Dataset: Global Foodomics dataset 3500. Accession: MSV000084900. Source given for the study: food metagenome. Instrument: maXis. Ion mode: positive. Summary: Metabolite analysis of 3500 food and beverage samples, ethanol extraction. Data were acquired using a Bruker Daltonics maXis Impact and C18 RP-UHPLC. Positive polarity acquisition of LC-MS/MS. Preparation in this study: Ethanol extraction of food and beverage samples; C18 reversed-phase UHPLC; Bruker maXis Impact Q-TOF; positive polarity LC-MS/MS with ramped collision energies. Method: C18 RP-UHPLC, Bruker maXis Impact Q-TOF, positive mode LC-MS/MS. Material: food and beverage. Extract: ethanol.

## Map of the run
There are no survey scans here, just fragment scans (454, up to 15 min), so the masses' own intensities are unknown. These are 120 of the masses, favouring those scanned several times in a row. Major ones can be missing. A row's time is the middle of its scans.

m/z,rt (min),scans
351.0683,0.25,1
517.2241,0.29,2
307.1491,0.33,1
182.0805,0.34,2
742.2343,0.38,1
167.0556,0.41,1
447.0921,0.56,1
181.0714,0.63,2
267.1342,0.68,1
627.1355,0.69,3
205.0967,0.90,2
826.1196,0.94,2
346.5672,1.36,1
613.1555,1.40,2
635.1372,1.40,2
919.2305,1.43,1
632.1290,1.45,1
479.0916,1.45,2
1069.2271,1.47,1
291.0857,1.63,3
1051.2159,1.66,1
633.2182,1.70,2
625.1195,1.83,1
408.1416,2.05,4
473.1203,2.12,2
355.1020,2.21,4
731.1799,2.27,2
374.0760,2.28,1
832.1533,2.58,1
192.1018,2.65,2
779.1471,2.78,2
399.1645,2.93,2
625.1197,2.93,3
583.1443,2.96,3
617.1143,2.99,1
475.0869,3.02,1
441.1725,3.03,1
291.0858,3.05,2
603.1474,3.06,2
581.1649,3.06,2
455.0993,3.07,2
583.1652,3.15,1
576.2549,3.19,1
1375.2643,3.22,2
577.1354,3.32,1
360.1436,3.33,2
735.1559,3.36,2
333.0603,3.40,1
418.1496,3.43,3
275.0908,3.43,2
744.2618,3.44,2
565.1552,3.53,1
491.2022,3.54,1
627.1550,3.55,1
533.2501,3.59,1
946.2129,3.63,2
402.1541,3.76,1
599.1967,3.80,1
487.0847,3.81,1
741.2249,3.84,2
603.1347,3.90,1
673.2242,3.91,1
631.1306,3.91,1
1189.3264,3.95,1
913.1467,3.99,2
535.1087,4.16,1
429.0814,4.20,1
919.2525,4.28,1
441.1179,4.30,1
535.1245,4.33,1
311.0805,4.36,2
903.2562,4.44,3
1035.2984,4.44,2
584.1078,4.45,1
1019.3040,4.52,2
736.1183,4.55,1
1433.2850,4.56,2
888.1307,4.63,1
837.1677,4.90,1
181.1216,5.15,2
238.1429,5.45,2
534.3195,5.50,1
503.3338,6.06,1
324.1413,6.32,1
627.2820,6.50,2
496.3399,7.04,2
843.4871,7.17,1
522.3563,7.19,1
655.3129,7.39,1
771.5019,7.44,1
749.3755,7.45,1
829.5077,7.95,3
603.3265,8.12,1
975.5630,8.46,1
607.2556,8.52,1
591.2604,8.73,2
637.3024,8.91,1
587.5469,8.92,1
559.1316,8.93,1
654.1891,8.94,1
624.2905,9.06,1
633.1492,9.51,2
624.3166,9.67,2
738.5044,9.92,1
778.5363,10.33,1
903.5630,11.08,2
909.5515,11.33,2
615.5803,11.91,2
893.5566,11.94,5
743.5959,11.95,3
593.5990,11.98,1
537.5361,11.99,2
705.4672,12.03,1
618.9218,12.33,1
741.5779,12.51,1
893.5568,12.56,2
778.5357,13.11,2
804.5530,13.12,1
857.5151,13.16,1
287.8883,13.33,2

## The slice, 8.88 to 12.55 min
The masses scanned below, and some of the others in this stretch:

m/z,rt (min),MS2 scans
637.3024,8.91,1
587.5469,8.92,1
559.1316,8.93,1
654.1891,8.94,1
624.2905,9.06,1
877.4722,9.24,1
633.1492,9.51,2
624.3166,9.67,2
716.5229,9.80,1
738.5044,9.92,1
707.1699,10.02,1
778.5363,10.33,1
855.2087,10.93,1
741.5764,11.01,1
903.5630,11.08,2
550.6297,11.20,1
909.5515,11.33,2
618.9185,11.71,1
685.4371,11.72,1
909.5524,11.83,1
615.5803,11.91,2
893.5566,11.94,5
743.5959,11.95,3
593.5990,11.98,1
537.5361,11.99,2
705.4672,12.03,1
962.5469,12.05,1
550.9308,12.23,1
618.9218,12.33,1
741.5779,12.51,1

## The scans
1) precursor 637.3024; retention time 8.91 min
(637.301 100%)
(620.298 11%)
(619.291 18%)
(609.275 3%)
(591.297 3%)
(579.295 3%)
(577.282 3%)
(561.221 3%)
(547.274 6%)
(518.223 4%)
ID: Neutral losses: H2O to 619.291, CH2O2 to 591.297, C2H4O2 to 577.282. Formula candidates: C36H44F2N2O4P+, score 0.87; C36H46ClN2O6+, score 0.11. If right, neutral C36H43F2N2O4P, [M+H]+.

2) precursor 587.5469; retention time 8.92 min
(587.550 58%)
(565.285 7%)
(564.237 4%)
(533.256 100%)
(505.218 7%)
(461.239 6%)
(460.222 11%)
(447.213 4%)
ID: Best ion formula, uncertain: C36H72N2NaO2+. Another ion of the same compound would help confirm this. Some main peaks are unassigned, so the spectrum may be mixed.

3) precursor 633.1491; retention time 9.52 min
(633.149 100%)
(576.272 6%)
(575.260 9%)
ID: Likely siloxane background ion. A better scan would help confirm this. Estimated probability 0.93.

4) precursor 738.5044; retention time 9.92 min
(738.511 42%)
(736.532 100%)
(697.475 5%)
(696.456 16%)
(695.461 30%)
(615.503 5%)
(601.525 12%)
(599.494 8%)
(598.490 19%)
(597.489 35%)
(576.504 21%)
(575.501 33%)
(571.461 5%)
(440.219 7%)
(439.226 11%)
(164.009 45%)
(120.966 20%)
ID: Best ion formula, uncertain: C39H74NNaO8P+.

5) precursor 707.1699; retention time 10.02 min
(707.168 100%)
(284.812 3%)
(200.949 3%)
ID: Likely siloxane background ion. A better scan would help confirm this. Estimated probability 0.93.

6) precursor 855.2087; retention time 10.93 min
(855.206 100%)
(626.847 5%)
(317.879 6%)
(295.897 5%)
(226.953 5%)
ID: Likely siloxane background ion. A better scan would help confirm this. Estimated probability 0.92.

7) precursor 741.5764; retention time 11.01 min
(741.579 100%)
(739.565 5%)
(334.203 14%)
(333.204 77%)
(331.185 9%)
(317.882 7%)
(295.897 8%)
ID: Formula candidates: C43H82O7P+, score 0.28.

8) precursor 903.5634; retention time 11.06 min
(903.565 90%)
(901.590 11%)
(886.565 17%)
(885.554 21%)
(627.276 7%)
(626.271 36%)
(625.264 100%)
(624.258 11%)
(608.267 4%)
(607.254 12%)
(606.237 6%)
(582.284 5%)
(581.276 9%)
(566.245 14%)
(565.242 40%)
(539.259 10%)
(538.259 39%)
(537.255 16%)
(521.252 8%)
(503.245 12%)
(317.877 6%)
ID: Best ion formula, uncertain: C55H75N4O7+. This spectrum alone may not be enough to confirm it. Estimated probability 0.53.
Fragment ions: 537.255 C30H37N2O7+; 538.259 C34H36NO5+; 539.259 C38H35O3+; 565.242 C33H33N4O5+; 581.276 C34H37N4O5+; 582.284 C36H40NO6+; 607.254 C35H35N4O6+; 624.258 C35H36N4O7+•; 625.264 C35H37N4O7+; 626.271 C35H38N4O7+•; 885.554 C55H73N4O6+; 903.565 precursor

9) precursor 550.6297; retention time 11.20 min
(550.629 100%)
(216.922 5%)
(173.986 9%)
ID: Likely inorganic or metal-containing ion. Estimated probability 0.80.

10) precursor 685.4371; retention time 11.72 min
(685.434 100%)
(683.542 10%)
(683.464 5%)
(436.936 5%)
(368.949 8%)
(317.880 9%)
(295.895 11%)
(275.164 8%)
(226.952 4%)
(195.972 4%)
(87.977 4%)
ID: The ion is C42H63NaO4P+. Another ion of the same compound would help confirm this.

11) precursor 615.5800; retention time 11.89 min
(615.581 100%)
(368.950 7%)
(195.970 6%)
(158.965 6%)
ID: Likely inorganic or metal-containing ion. Estimated probability 0.80.

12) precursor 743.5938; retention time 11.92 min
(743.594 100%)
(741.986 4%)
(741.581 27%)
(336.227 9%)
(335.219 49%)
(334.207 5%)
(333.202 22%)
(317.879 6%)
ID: Best ion formula, uncertain: C48H80NaO4+. Estimated probability 0.53.
Fragment ions: 333.202 C18H30NaO4+; 743.594 precursor

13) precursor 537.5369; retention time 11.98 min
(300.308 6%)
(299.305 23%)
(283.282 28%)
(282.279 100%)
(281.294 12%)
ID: Tentatively N-[2-(hexadecanoylamino)ethyl]hexadecanamide, CCCCCCCCCCCCCCCC(=O)NCCNC(=O)CCCCCCCCCCCCCCC or a related isomer (C34H68N2O2, [M+H]+). Estimated probability 0.68. Likely class: Fatty Acyls.
Fragment ions: 281.294 C18H37N2+; 282.279 C18H36NO+; 299.305 C18H39N2O+

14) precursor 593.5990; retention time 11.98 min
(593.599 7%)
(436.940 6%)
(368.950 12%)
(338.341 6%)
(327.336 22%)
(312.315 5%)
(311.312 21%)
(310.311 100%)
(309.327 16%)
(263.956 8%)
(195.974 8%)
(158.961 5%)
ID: Likely CCCCCCCCCCCCCCCCCC(=O)NCCNC(=O)CCCCCCCCCCCCCCCCC or a close isomer (C38H76N2O2, [M+H]+). Estimated probability 0.73. Likely class: Fatty Acyls.
Fragment ions: 309.327 C20H41N2+; 310.311 C20H40NO+; 327.336 C20H43N2O+; 338.341 C22H44NO+; 593.599 precursor

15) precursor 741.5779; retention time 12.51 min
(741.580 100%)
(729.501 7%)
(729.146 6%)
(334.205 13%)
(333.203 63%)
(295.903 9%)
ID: Formula candidates: C43H82O7P+, score 0.11.

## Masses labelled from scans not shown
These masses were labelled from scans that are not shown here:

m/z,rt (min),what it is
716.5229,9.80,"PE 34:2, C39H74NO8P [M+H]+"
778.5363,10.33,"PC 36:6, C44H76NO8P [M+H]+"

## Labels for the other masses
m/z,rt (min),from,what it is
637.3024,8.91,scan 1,unknown
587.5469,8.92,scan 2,tentatively C36H72N2NaO2+ (the spectrum may be mixed)
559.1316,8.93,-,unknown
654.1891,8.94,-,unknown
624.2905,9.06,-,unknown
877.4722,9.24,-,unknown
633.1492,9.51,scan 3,probably a siloxane background ion
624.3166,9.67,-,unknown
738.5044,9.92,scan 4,tentatively C39H74NNaO8P+
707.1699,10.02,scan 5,probably a siloxane background ion
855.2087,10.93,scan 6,probably a siloxane background ion
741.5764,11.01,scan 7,unknown
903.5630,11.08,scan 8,tentatively C55H75N4O7+
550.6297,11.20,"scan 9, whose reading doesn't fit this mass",unknown
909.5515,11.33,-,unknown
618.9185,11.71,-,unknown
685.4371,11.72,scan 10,probably C42H63NaO4P+
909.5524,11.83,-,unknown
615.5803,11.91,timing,"probably [M+Na]+ of the molecule that gives 593.5990 (C38H76N2O2), usually a lab contaminant"
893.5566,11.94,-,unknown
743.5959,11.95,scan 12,tentatively C48H80NaO4+
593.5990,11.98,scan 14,"likely CCCCCCCCCCCCCCCCCC(=O)NCCNC(=O)CCCCCCCCCCCCCCCCC or an isomer, C38H76N2O2 [M+H]+, usually a lab contaminant"
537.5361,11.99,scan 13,"tentatively N-[2-(hexadecanoylamino)ethyl]hexadecanamide or an isomer, C34H68N2O2 [M+H]+, usually a lab contaminant"
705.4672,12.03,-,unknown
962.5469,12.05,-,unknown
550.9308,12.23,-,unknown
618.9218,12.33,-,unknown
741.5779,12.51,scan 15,unknown

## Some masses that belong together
- At 11.98 min, 2 masses probably come from one molecule, likely CCCCCCCCCCCCCCCCCC(=O)NCCNC(=O)CCCCCCCCCCCCCCCCC or an isomer (C38H76N2O2), usually a lab contaminant: 593.5990 [M+H]+ and 615.5803 [M+Na]+.